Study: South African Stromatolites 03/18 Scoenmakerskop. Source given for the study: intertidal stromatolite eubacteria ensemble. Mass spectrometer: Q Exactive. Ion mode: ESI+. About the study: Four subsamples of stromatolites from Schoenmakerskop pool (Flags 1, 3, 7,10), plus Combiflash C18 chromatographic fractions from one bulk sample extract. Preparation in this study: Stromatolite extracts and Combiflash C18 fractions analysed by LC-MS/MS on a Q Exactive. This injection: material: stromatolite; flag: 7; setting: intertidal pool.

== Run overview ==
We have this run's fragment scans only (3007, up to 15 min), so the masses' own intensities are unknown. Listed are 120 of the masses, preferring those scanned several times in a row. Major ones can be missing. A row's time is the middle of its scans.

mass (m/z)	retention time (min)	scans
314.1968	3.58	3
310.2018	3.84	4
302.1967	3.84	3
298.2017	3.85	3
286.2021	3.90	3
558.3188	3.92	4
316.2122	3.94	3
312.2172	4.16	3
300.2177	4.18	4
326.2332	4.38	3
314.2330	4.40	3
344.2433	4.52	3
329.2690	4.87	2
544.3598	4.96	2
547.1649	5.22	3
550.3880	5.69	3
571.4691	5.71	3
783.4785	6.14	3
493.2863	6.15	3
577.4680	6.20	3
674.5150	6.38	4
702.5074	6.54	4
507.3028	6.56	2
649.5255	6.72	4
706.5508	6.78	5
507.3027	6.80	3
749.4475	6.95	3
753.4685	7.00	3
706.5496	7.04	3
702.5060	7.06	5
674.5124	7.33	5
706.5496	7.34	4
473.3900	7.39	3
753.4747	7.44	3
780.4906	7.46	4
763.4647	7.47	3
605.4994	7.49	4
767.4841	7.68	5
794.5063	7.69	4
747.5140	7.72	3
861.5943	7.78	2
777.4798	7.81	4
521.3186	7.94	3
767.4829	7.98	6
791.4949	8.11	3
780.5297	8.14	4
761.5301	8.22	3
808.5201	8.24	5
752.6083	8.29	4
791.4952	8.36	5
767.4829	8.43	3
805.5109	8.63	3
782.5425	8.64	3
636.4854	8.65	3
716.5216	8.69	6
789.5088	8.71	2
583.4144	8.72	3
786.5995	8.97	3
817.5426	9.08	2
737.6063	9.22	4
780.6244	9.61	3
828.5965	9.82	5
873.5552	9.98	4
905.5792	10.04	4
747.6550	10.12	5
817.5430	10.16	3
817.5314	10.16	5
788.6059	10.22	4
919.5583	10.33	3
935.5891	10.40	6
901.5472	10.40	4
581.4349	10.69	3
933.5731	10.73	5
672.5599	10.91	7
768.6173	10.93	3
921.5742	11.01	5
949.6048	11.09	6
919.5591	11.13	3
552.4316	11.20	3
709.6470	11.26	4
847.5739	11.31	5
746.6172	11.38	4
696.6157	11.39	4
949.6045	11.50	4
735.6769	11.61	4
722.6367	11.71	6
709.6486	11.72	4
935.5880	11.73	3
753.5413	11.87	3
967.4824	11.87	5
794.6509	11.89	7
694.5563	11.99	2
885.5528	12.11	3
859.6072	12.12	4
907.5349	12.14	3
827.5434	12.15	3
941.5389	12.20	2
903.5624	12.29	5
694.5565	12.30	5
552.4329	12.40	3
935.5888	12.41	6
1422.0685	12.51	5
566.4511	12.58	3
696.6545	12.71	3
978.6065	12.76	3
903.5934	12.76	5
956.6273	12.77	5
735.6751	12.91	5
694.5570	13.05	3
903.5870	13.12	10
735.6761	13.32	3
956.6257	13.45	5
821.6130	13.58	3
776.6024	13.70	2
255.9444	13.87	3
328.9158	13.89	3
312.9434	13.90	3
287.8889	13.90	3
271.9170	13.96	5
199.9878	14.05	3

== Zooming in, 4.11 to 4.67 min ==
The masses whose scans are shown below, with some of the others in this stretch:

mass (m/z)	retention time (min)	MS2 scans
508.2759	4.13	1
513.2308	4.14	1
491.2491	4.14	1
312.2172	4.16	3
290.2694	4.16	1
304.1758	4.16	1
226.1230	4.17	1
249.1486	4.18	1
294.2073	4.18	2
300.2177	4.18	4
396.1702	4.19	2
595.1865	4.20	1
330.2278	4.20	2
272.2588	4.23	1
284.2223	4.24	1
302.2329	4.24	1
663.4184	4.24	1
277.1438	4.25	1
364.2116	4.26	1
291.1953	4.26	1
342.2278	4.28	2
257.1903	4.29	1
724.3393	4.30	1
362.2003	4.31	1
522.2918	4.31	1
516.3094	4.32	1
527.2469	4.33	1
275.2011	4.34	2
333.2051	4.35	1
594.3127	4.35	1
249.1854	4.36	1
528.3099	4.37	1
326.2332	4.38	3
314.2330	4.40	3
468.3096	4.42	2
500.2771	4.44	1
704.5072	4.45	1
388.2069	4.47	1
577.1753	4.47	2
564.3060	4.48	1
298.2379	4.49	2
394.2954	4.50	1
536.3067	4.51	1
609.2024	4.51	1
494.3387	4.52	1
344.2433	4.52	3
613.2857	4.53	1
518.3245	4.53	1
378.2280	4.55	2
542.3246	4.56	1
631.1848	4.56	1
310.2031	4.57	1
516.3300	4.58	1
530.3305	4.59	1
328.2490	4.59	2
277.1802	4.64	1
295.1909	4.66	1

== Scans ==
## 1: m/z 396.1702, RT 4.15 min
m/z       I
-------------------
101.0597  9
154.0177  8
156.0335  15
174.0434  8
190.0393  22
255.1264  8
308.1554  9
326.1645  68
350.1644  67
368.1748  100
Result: Likely metal adduct ion. Estimated probability 0.62.

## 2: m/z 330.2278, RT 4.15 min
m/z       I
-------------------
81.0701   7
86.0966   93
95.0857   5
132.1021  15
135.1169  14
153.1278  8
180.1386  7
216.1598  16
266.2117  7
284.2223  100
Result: Ion formula C17H32NO5+; adduct and structure open. This ion alone may not settle the call. Estimated probability 0.95.
Peak assignments: 284.2223: C16H30NO3+ (CH2O2 lost) | 266.2117: C16H28NO2+ (CH2O2 + H2O lost) | 216.1598: C11H22NO3+ | 180.1386: C11H18NO+ | 153.1278: C10H17O+ | 135.1169: C10H15+ | 132.1021: C6H14NO2+ | 95.0857: C7H11+ | 86.0966: C5H12N+ | 81.0701: C6H9+

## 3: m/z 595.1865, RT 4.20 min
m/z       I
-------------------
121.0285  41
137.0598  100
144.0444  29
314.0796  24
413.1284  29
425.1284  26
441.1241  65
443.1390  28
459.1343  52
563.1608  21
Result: C37H27N2O6+; most likely C37H26N2O6 as [M+H]+. No structure assigned. Estimated probability 0.93. Likely class: Indoles and derivatives.
Peak assignments: 563.1608: C36H23N2O5+ (CH4O lost) | 459.1343: C29H19N2O4+ | 443.1390: C29H19N2O3+ | 441.1241: C29H17N2O3+ | 425.1284: C29H17N2O2+ | 413.1284: C28H17N2O2+ | 314.0796: C17H14O6+• | 144.0444: C9H6NO+ | 137.0598: C8H9O2+ | 121.0285: C7H5O2+

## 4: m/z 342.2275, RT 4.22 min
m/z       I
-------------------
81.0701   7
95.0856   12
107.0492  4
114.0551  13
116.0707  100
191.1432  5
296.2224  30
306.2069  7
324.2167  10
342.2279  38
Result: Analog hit: 3-hydroxylauroyl proline | CCCCCCCCCC(O)CC(=O)N1CCCC1C(=O)O | [M+H]+ | delta +27.9949 | +CO. So [M+H]+ of C18H31NO5. Treat the relationship as a lead only.
Peak assignments: 342.2279: C18H32NO5+ (precursor) | 324.2167: C18H30NO4+ (H2O lost) | 296.2224: C17H30NO3+ (CH2O2 lost) | 191.1432: C13H19O+ | 116.0707: C5H10NO2+ | 114.0551: C5H8NO2+ | 107.0492: C7H7O+ | 95.0856: C7H11+ | 81.0701: C6H9+

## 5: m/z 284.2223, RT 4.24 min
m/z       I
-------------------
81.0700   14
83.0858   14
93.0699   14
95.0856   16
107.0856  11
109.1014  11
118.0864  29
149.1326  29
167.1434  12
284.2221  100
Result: Ion formula C16H30NO3+; adduct and structure open. Estimated probability 1.00.
Peak assignments: 284.2221: C16H30NO3+ (precursor) | 167.1434: C11H19O+ | 149.1326: C11H17+ | 118.0864: C5H12NO2+ | 109.1014: C8H13+ | 107.0856: C8H11+ | 95.0856: C7H11+ | 93.0699: C7H9+ | 83.0858: C6H11+ | 81.0700: C6H9+

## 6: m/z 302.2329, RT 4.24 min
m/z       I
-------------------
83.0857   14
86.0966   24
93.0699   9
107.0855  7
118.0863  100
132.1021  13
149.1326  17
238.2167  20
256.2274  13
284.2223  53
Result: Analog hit: 3-hydroxydecanoyl valine | CCCCCCCC(O)CC(=O)NC(C(=O)O)C(C)C | [M+H]+ | delta +14.0157 | +CH2. Ion C16H32NO4+, neutral C16H31NO4. Likely change: one more CH2 (methylated form or homolog). The formula is firmer than the structure.
Peak assignments: 284.2223: C16H30NO3+ (H2O lost) | 256.2274: C15H30NO2+ (CH2O2 lost) | 238.2167: C15H28NO+ (CH2O2 + H2O lost) | 149.1326: C11H17+ | 132.1021: C6H14NO2+ | 118.0863: C5H12NO2+ | 107.0855: C8H11+ | 93.0699: C7H9+ | 86.0966: C5H12N+ | 83.0857: C6H11+

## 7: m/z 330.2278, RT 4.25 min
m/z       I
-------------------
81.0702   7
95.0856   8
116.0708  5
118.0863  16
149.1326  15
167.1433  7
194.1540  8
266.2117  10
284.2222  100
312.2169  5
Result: C17H32NO5+; most likely C17H31NO5 as [M+H]+. No structure assigned. Estimated probability 0.97. Likely class: Carboxylic acids and derivatives.
Peak assignments: 312.2169: C17H30NO4+ (H2O lost) | 284.2222: C16H30NO3+ (CH2O2 lost) | 266.2117: C16H28NO2+ (CH2O2 + H2O lost) | 194.1540: C12H20NO+ | 167.1433: C11H19O+ | 149.1326: C11H17+ | 118.0863: C5H12NO2+ | 116.0708: C5H10NO2+ | 95.0856: C7H11+ | 81.0702: C6H9+

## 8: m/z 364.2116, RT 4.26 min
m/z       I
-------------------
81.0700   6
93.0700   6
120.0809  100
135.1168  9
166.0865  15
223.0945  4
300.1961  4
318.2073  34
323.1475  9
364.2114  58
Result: C20H30NO5+; most likely C20H29NO5 as [M+H]+. No structure assigned. Estimated probability 0.93. Likely class: Carboxylic acids and derivatives.
Ranked candidates for C20H29NO5 [M+H]+: O=C(O)CCCCCCCCCC(=O)NC(Cc1ccccc1)C(=O)O (in silico), p=0.16 | other, p=0.84
Peak assignments: 364.2114: C20H30NO5+ (precursor) | 318.2073: C19H28NO3+ (CH2O2 lost) | 300.1961: C19H26NO2+ (CH2O2 + H2O lost) | 166.0865: C9H12NO2+ | 135.1168: C10H15+ | 120.0809: C8H10N+ | 93.0700: C7H9+ | 81.0700: C6H9+

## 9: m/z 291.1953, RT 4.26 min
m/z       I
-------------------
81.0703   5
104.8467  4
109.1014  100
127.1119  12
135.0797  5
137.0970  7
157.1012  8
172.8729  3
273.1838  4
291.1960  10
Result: Ion formula C18H27O3+; adduct and structure open. Estimated probability 1.00.
Peak assignments: 291.1960: C18H27O3+ (precursor) | 157.1012: C12H13+ | 137.0970: C9H13O+ | 135.0797: C9H11O+ | 127.1119: C8H15O+ | 109.1014: C8H13+ | 81.0703: C6H9+

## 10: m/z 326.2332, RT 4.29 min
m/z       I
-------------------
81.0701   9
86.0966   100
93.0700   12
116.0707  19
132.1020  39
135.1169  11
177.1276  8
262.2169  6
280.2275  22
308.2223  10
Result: Level 3: related to the [M+H]+ ion of 3-hydroxylauroyl leucine, CCCCCCCCCC(O)CC(=O)NC(CC(C)C)C(=O)O, with -H4 (-4.0313 Da). Formula C18H31NO4, [M+H]+. Suggests four fewer hydrogens (two more double bonds or rings). The scaffold is a hypothesis.
Peak assignments: 308.2223: C18H30NO3+ (H2O lost) | 280.2275: C17H30NO2+ (CH2O2 lost) | 262.2169: C17H28NO+ (CH2O2 + H2O lost) | 177.1276: C12H17O+ | 132.1020: C6H14NO2+ | 93.0700: C7H9+ | 86.0966: C5H12N+ | 81.0701: C6H9+

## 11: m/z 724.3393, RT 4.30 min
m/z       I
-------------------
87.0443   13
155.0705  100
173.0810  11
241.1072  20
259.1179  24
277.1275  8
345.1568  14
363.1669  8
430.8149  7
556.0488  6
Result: C32H54NO17+; most likely C32H50O17 as [M+NH4]+. No structure assigned. Estimated probability 0.89. Likely class: Carboxylic acids and derivatives. A better scan would help confirm this.
Ranked candidates for C32H50O17 [M+NH4]+: CC(O)CC(=O)OC(C)CC(=O)OC(C)CC(=O)OC(C)CC(=O)OC(C)CC(=O)OC(C)CC(=O)OC(C)CC(=O)OC(C)CC(=O)O (in silico), p=0.19 | other, p=0.81
Peak assignments: 345.1568: C19H23NO5+• | 277.1275: C12H21O7+ | 259.1179: C12H19O6+ | 241.1072: C12H17O5+ | 173.0810: C8H13O4+ | 155.0705: C8H11O3+ | 87.0443: C4H7O2+

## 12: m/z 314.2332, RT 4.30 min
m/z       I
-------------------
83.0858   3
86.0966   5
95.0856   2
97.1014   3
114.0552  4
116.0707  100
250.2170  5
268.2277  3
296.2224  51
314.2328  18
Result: Ion formula C17H32NO4+; adduct and structure open. Estimated probability 1.00. Likely class: Carboxylic acids and derivatives.
Peak assignments: 314.2328: C17H32NO4+ (precursor) | 296.2224: C17H30NO3+ (H2O lost) | 250.2170: C16H28NO+ (CH2O2 + H2O lost) | 116.0707: C5H10NO2+ | 114.0552: C5H8NO2+ | 86.0966: C5H12N+

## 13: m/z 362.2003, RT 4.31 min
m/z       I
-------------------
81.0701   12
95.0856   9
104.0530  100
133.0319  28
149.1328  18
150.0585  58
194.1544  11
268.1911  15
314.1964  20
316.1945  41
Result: C17H32NO5S+; most likely C17H31NO5S as [M+H]+. No structure assigned. Estimated probability 0.99. Likely class: Carboxylic acids and derivatives.
Peak assignments: 316.1945: C16H30NO3S+ (CH2O2 lost) | 314.1964: C16H28NO5+ (CH4S lost) | 268.1911: C15H26NO3+ (C2H6O2S lost) | 194.1544: C12H20NO+ | 150.0585: C5H12NO2S+ | 149.1328: C11H17+ | 133.0319: C5H9O2S+ | 104.0530: C4H10NS+ | 95.0856: C7H11+ | 81.0701: C6H9+

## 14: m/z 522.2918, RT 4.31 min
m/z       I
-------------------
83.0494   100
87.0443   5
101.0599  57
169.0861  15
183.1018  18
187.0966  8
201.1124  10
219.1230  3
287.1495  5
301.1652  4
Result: C24H44NO11+; most likely C24H40O11 as [M+NH4]+. No structure assigned. Estimated probability 0.99. Likely class: Carboxylic acids and derivatives.
Peak assignments: 301.1652: C15H25O6+ | 287.1495: C14H23O6+ | 201.1124: C10H17O4+ | 187.0966: C9H15O4+ | 183.1018: C10H15O3+ | 169.0861: C9H13O3+ | 101.0599: C5H9O2+ | 87.0443: C4H7O2+ | 83.0494: C5H7O+

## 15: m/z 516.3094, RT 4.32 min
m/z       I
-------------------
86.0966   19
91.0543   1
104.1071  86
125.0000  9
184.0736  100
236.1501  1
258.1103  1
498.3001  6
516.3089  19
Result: Fragments are those of a lysophosphatidylcholine. Mass fits LPC 18:4, C26H46NO7P, as [M+H]+.
Peak assignments: 516.3089: C26H47NO7P+ (precursor) | 498.3001: C26H45NO6P+ (H2O lost) | 184.0736: C5H15NO4P+ | 125.0000: C2H6O4P+ | 104.1071: C5H14NO+ | 86.0966: C5H12N+

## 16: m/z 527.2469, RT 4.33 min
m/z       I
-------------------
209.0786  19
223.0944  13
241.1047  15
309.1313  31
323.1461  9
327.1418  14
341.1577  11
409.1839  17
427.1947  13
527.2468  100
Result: Comes out with scan 14, and the two masses fit one molecule, C24H40O11, as [M+NH4]+ there and [M+Na]+ here. The ion is then C24H40NaO11+.
Peak assignments: 527.2468: C24H40NaO11+ (precursor) | 427.1947: C19H32NaO9+ | 409.1839: C19H30NaO8+ | 341.1577: C15H26NaO7+ | 327.1418: C14H24NaO7+ | 323.1461: C15H24NaO6+ | 309.1313: C14H22NaO6+ | 241.1047: C10H18NaO5+ | 223.0944: C10H16NaO4+ | 209.0786: C9H14NaO4+

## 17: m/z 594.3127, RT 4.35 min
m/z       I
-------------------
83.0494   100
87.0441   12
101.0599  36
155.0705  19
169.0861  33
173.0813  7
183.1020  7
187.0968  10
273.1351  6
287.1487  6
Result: C27H48NO13+; most likely C27H44O13 as [M+NH4]+. No structure assigned. Estimated probability 0.99.
Peak assignments: 287.1487: C14H23O6+ | 187.0968: C9H15O4+ | 183.1020: C10H15O3+ | 173.0813: C8H13O4+ | 169.0861: C9H13O3+ | 155.0705: C8H11O3+ | 101.0599: C5H9O2+ | 87.0441: C4H7O2+ | 83.0494: C5H7O+

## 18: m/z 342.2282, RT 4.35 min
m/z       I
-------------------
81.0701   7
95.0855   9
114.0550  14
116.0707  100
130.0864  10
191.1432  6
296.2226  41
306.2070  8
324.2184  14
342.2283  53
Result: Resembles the [M+H]+ spectrum of 3-hydroxylauroyl proline (CCCCCCCCCC(O)CC(=O)N1CCCC1C(=O)O, m/z 314.2326); the precursor differs by +CO. Formula C18H31NO5, [M+H]+. The formula is firmer than the structure.
Peak assignments: 342.2283: C18H32NO5+ (precursor) | 324.2184: C18H30NO4+ (H2O lost) | 296.2226: C17H30NO3+ (CH2O2 lost) | 191.1432: C13H19O+ | 116.0707: C5H10NO2+ | 114.0550: C5H8NO2+ | 95.0855: C7H11+ | 81.0701: C6H9+

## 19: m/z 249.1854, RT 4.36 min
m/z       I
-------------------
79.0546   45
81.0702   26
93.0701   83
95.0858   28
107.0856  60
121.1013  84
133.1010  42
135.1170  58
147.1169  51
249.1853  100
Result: Ion formula C16H25O2+; adduct and structure open. Estimated probability 1.00.
Peak assignments: 249.1853: C16H25O2+ (precursor) | 147.1169: C11H15+ | 135.1170: C10H15+ | 133.1010: C10H13+ | 121.1013: C9H13+ | 107.0856: C8H11+ | 95.0858: C7H11+ | 93.0701: C7H9+ | 81.0702: C6H9+ | 79.0546: C6H7+

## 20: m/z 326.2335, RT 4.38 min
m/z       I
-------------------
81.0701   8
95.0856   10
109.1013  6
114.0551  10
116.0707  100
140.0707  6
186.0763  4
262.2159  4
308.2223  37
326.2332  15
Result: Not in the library, but it fragments like 3-hydroxylauroyl proline (CCCCCCCCCC(O)CC(=O)N1CCCC1C(=O)O) offset by +12.0000 = +C. Ion C18H32NO4+, neutral C18H31NO4. The scaffold is a hypothesis.
Peak assignments: 326.2332: C18H32NO4+ (precursor) | 308.2223: C18H30NO3+ (H2O lost) | 262.2159: C17H28NO+ (CH2O2 + H2O lost) | 140.0707: C7H10NO2+ | 116.0707: C5H10NO2+ | 114.0551: C5H8NO2+ | 109.1013: C8H13+ | 95.0856: C7H11+ | 81.0701: C6H9+

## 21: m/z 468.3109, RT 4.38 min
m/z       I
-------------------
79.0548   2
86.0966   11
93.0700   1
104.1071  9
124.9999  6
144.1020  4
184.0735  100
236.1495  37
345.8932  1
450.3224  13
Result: lysophosphatidylcholine; LPC 14:0; C22H46NO7P; [M+H]+.
Peak assignments: 184.0735: C5H15NO4P+ | 144.1020: C7H14NO2+ | 124.9999: C2H6O4P+ | 104.1071: C5H14NO+ | 86.0966: C5H12N+

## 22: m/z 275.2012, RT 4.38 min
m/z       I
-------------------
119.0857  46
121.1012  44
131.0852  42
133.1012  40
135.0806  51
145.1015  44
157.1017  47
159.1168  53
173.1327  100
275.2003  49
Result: Ion formula C18H27O2+; adduct and structure open. Estimated probability 1.00. Likely class: Prenol lipids.
Peak assignments: 275.2003: C18H27O2+ (precursor) | 173.1327: C13H17+ | 159.1168: C12H15+ | 157.1017: C12H13+ | 145.1015: C11H13+ | 135.0806: C9H11O+ | 133.1012: C10H13+ | 131.0852: C10H11+ | 121.1012: C9H13+ | 119.0857: C9H11+

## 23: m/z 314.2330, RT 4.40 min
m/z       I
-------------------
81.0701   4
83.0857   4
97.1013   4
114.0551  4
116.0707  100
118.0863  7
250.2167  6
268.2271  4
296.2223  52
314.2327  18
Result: Ion formula C17H32NO4+; adduct and structure open. Estimated probability 1.00. Likely class: Carboxylic acids and derivatives.
Peak assignments: 314.2327: C17H32NO4+ (precursor) | 296.2223: C17H30NO3+ (H2O lost) | 250.2167: C16H28NO+ (CH2O2 + H2O lost) | 118.0863: C5H12NO2+ | 116.0707: C5H10NO2+

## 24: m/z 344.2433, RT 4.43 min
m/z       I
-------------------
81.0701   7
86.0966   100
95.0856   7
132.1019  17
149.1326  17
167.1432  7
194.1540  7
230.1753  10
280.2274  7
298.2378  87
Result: Ion formula C18H34NO5+; adduct and structure open. Estimated probability 1.00. Likely class: Carboxylic acids and derivatives.
Peak assignments: 298.2378: C17H32NO3+ (CH2O2 lost) | 280.2274: C17H30NO2+ (CH2O2 + H2O lost) | 230.1753: C12H24NO3+ | 194.1540: C12H20NO+ | 167.1432: C11H19O+ | 149.1326: C11H17+ | 132.1019: C6H14NO2+ | 95.0856: C7H11+ | 86.0966: C5H12N+ | 81.0701: C6H9+

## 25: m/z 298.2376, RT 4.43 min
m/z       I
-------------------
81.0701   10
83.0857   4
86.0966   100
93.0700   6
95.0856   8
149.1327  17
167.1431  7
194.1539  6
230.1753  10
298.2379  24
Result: Ion formula C17H32NO3+; adduct and structure open. Estimated probability 1.00.
Peak assignments: 298.2379: C17H32NO3+ (precursor) | 230.1753: C12H24NO3+ (C5H8 lost) | 194.1539: C12H20NO+ | 167.1431: C11H19O+ | 149.1327: C11H17+ | 95.0856: C7H11+ | 93.0700: C7H9+ | 86.0966: C5H12N+ | 83.0857: C6H11+ | 81.0701: C6H9+

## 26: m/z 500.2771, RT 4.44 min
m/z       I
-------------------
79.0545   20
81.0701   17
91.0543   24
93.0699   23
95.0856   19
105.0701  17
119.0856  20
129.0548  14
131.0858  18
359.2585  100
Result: Fragments are those of a lysophosphatidylethanolamine. Mass fits LPE 20:5, C25H42NO7P, as [M+H]+. Double-bond position and branching are not determined.
Peak assignments: 359.2585: C23H35O3+ | 131.0858: C10H11+ | 129.0548: C6H9O3+ | 119.0856: C9H11+ | 105.0701: C8H9+ | 95.0856: C7H11+ | 93.0699: C7H9+ | 91.0543: C7H7+ | 81.0701: C6H9+ | 79.0545: C6H7+

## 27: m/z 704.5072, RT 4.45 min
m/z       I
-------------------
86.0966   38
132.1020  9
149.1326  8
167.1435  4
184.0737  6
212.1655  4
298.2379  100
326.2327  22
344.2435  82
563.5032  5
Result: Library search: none. Tentative formulas, best first: C39H71NNaO8+, score 0.10. By mass alone: 149.1326 C11H17+, 132.1020 C6H14NO2+, 86.0966 C5H12N+.

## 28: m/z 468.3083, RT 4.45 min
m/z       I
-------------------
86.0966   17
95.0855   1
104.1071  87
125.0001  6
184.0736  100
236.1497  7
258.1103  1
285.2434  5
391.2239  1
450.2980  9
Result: lysophosphatidylcholine; LPC 14:0; C22H46NO7P; [M+H]+.
Peak assignments: 450.2980: C22H45NO6P+ (H2O lost) | 285.2434: C17H33O3+ | 184.0736: C5H15NO4P+ | 125.0001: C2H6O4P+ | 104.1071: C5H14NO+ | 86.0966: C5H12N+

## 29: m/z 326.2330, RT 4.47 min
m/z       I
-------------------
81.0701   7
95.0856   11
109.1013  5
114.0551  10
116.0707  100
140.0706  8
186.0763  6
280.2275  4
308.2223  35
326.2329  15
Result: Ion formula C18H32NO4+; adduct and structure open. Estimated probability 1.00. Likely class: Carboxylic acids and derivatives.
Peak assignments: 326.2329: C18H32NO4+ (precursor) | 308.2223: C18H30NO3+ (H2O lost) | 186.0763: C8H12NO4+ | 140.0706: C7H10NO2+ | 116.0707: C5H10NO2+ | 114.0551: C5H8NO2+ | 109.1013: C8H13+ | 95.0856: C7H11+ | 81.0701: C6H9+

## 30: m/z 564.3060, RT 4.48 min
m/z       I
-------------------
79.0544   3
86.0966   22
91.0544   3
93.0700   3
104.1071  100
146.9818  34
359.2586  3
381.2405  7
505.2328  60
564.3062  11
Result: Tentatively the lipid LPC 20:5 (C28H48NO7P, [M+Na]+). Estimated probability 0.66.
Peak assignments: 564.3062: C28H48NNaO7P+ (precursor) | 505.2328: C25H39NaO7P+ (C3H9N lost) | 146.9818: C2H5NaO4P+ | 104.1071: C5H14NO+ | 86.0966: C5H12N+

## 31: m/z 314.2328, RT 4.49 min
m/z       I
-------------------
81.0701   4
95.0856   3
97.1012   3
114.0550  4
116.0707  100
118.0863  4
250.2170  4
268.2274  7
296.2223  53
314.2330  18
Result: Ion formula C17H32NO4+; adduct and structure open. Estimated probability 1.00. Likely class: Carboxylic acids and derivatives.
Peak assignments: 314.2330: C17H32NO4+ (precursor) | 296.2223: C17H30NO3+ (H2O lost) | 268.2274: C16H30NO2+ (CH2O2 lost) | 250.2170: C16H28NO+ (CH2O2 + H2O lost) | 118.0863: C5H12NO2+ | 116.0707: C5H10NO2+ | 114.0550: C5H8NO2+

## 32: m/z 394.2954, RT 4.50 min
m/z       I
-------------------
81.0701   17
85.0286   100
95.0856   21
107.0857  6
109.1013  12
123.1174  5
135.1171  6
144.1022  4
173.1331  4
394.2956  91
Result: Level 3: CAR 16:3 | C23H39NO4 | [M+H]+. Double-bond position and branching are not determined.
Peak assignments: 394.2956: C23H40NO4+ (precursor) | 135.1171: C10H15+ | 123.1174: C9H15+ | 109.1013: C8H13+ | 107.0857: C8H11+ | 95.0856: C7H11+ | 85.0286: C4H5O2+ | 81.0701: C6H9+

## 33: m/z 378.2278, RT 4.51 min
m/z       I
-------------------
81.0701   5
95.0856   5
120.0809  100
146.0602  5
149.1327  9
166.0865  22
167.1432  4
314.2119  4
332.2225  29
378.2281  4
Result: C21H32NO5+; most likely C21H31NO5 as [M+H]+. No structure assigned. Estimated probability 0.97. Likely class: Carboxylic acids and derivatives.
Peak assignments: 378.2281: C21H32NO5+ (precursor) | 332.2225: C20H30NO3+ (CH2O2 lost) | 166.0865: C9H12NO2+ | 149.1327: C11H17+ | 146.0602: C9H8NO+ | 120.0809: C8H10N+ | 95.0856: C7H11+ | 81.0701: C6H9+

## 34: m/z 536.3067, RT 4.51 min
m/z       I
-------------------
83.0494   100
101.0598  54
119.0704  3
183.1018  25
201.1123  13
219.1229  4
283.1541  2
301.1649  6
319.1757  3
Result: C25H46NO11+; most likely C25H42O11 as [M+NH4]+. No structure assigned. Estimated probability 0.94.
Peak assignments: 301.1649: C15H25O6+ | 201.1123: C10H17O4+ | 183.1018: C10H15O3+ | 101.0598: C5H9O2+ | 83.0494: C5H7O+

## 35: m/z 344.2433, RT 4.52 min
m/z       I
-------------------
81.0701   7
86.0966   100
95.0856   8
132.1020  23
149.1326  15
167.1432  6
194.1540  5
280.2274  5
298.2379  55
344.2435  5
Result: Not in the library, but it fragments like 3-hydroxydecanoyl leucine (CCCCCCCC(O)CC(=O)NC(CC(C)C)C(=O)O) offset by +42.0106 = +C2H2O. Ion C18H34NO5+, neutral C18H33NO5. The formula is firmer than the structure.
Peak assignments: 344.2435: C18H34NO5+ (precursor) | 298.2379: C17H32NO3+ (CH2O2 lost) | 280.2274: C17H30NO2+ (CH2O2 + H2O lost) | 132.1020: C6H14NO2+ | 95.0856: C7H11+ | 86.0966: C5H12N+ | 81.0701: C6H9+

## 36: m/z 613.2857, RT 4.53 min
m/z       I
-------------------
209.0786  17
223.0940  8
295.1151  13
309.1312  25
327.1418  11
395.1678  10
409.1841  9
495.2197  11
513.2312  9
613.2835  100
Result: C28H46NaO13+; most likely C28H46O13 as [M+Na]+. No structure assigned. Estimated probability 0.91.
Peak assignments: 613.2835: C28H46NaO13+ (precursor) | 513.2312: C23H38NaO11+ | 495.2197: C23H36NaO10+ | 409.1841: C19H30NaO8+ | 395.1678: C18H28NaO8+ | 327.1418: C14H24NaO7+ | 309.1312: C14H22NaO6+ | 295.1151: C13H20NaO6+ | 223.0940: C10H16NaO4+ | 209.0786: C9H14NaO4+

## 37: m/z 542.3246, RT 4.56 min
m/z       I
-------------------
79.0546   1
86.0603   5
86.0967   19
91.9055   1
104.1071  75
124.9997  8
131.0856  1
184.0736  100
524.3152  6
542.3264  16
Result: Appears at about the same time as scan 30, and the two masses fit one molecule, C28H48NO7P, as [M+Na]+ there and [M+H]+ here. Lipid: LPC 20:5 (C28H48NO7P, [M+H]+). The chain is known only by its carbons and double bonds.
Peak assignments: 542.3264: C28H49NO7P+ (precursor) | 524.3152: C28H47NO6P+ (H2O lost) | 184.0736: C5H15NO4P+ | 124.9997: C2H6O4P+ | 104.1071: C5H14NO+ | 86.0967: C5H12N+ | 86.0603: C4H8NO+

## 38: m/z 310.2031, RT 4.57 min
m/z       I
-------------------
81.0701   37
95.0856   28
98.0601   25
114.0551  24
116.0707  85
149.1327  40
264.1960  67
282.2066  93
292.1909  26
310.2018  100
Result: Ion formula C17H28NO4+; adduct and structure open. Estimated probability 0.99. Likely class: Carboxylic acids and derivatives.
Peak assignments: 310.2018: C17H28NO4+ (precursor) | 292.1909: C17H26NO3+ (H2O lost) | 282.2066: C16H28NO3+ (CO lost) | 264.1960: C16H26NO2+ (CH2O2 lost) | 149.1327: C11H17+ | 116.0707: C5H10NO2+ | 114.0551: C5H8NO2+ | 98.0601: C5H8NO+ | 95.0856: C7H11+ | 81.0701: C6H9+

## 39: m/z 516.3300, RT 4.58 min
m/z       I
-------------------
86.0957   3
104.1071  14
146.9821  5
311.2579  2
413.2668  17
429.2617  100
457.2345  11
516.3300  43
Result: C28H47NNaO6+; most likely C28H47NO6 as [M+Na]+. No structure assigned. Estimated probability 0.83. Likely class: Steroids and steroid derivatives.
Ranked candidates for C28H47NO6 [M+Na]+: CC(CCC(=O)N(CCO)CCO)C1CCC2C3C(=O)CC4CC(O)CCC4(C)C3CC(O)C12C (in silico), p=0.12 | CCOC(=O)CNC(=O)CCC(C)C1CCC2C3C(O)CC4CC(O)CCC4(C)C3CC(O)C12C, p=0.04 | other, p=0.84
Peak assignments: 516.3300: C28H47NNaO6+ (precursor) | 429.2617: C24H38NaO5+ (C4H9NO lost) | 413.2668: C24H38NaO4+ | 104.1071: C5H14NO+

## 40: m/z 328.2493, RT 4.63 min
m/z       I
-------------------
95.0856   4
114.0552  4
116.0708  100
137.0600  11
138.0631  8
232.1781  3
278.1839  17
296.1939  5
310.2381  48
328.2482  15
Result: C18H34NO4+; most likely C18H33NO4 as [M+H]+. No structure assigned. Estimated probability 0.89. Likely class: Carboxylic acids and derivatives.
Peak assignments: 328.2482: C18H34NO4+ (precursor) | 310.2381: C18H32NO3+ (H2O lost) | 137.0600: C8H9O2+ | 116.0708: C5H10NO2+

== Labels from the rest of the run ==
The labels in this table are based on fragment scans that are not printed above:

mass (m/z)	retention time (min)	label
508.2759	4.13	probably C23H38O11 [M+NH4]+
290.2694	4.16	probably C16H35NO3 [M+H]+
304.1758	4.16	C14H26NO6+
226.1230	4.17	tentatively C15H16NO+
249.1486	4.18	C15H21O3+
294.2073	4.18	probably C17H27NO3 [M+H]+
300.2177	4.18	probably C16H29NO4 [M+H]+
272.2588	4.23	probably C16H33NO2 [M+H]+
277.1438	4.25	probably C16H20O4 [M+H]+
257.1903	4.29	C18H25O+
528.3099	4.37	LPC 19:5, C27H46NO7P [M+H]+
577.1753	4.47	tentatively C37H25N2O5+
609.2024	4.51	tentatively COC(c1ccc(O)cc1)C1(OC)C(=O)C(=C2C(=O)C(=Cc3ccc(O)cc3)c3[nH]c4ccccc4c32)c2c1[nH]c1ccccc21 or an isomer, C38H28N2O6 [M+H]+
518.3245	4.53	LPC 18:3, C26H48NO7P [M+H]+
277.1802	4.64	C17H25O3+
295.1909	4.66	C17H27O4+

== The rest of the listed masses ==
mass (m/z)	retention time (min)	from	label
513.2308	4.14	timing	probably [M+Na]+ of the molecule that gives 508.2759 (C23H38O11)
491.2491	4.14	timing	probably [M+H]+ of the molecule that gives 508.2759 (C23H38O11)
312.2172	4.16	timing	probably [M+H-H2O]+ of the molecule that gives 330.2278 (C17H31NO5)
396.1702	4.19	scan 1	probably a metal adduct ion
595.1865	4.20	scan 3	probably C37H26N2O6 [M+H]+
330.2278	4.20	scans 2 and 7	probably C17H31NO5 [M+H]+
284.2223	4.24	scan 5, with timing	probably [M+H-H2O]+ of the molecule that gives 302.2329 (C16H31NO4)
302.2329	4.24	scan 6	probably C16H31NO4 [M+H]+
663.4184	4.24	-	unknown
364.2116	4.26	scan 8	probably C20H29NO5 [M+H]+
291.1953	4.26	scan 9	C18H27O3+
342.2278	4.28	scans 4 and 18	probably C18H31NO5 [M+H]+
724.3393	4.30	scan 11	probably C32H50O17 [M+NH4]+
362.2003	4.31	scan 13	probably C17H31NO5S [M+H]+
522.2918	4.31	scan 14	probably C24H40O11 [M+NH4]+
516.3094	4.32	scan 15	LPC 18:4, C26H46NO7P [M+H]+
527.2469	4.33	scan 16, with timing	probably [M+Na]+ of the molecule that gives 522.2918 (C24H40O11)
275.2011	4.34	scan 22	C18H27O2+
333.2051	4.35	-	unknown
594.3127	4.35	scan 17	probably C27H44O13 [M+NH4]+
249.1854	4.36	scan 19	C16H25O2+
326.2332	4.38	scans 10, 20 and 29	probably C18H31NO4 [M+H]+
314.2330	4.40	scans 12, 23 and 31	C17H32NO4+
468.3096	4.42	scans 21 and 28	LPC 14:0, C22H46NO7P [M+H]+
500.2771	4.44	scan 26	LPE 20:5, C25H42NO7P [M+H]+
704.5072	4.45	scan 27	unknown
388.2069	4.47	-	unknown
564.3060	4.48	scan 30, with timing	probably [M+Na]+ of the molecule that gives 542.3246 (LPC 20:5)
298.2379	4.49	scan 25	C17H32NO3+
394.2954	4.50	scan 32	CAR 16:3, C23H39NO4 [M+H]+
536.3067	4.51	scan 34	probably C25H42O11 [M+NH4]+
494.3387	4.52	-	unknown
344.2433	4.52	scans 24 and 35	C18H34NO5+
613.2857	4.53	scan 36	probably C28H46O13 [M+Na]+
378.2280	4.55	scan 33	probably C21H31NO5 [M+H]+
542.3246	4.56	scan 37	LPC 20:5, C28H48NO7P [M+H]+
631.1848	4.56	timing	probably [M+Na]+ of the molecule that gives 609.2024 (C38H28N2O6)
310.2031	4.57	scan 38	C17H28NO4+
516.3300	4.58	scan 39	probably C28H47NO6 [M+Na]+
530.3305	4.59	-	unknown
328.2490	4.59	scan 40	probably C18H33NO4 [M+H]+

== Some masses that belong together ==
- At 4.13 min, 3 masses probably come from one molecule, C23H38O11: 508.2759 [M+NH4]+, 491.2491 [M+H]+ and 513.2308 [M+Na]+.
- At 4.20 min, 2 masses probably come from one molecule, C17H31NO5: 330.2278 [M+H]+ and 312.2172 [M+H-H2O]+.
- At 4.24 min, 2 masses probably come from one molecule, C16H31NO4: 302.2329 [M+H]+ and 284.2223 [M+H-H2O]+.
- At 4.31 min, 2 masses probably come from one molecule, C24H40O11: 522.2918 [M+NH4]+ and 527.2469 [M+Na]+.
- At 4.51 min, 2 masses probably come from one molecule, tentatively COC(c1ccc(O)cc1)C1(OC)C(=O)C(=C2C(=O)C(=Cc3ccc(O)cc3)c3[nH]c4ccccc4c32)c2c1[nH]c1ccccc21 or an isomer (C38H28N2O6): 609.2024 [M+H]+ and 631.1848 [M+Na]+.
- At 4.56 min, 2 masses probably come from one molecule, LPC 20:5 (C28H48NO7P): 542.3246 [M+H]+ and 564.3060 [M+Na]+.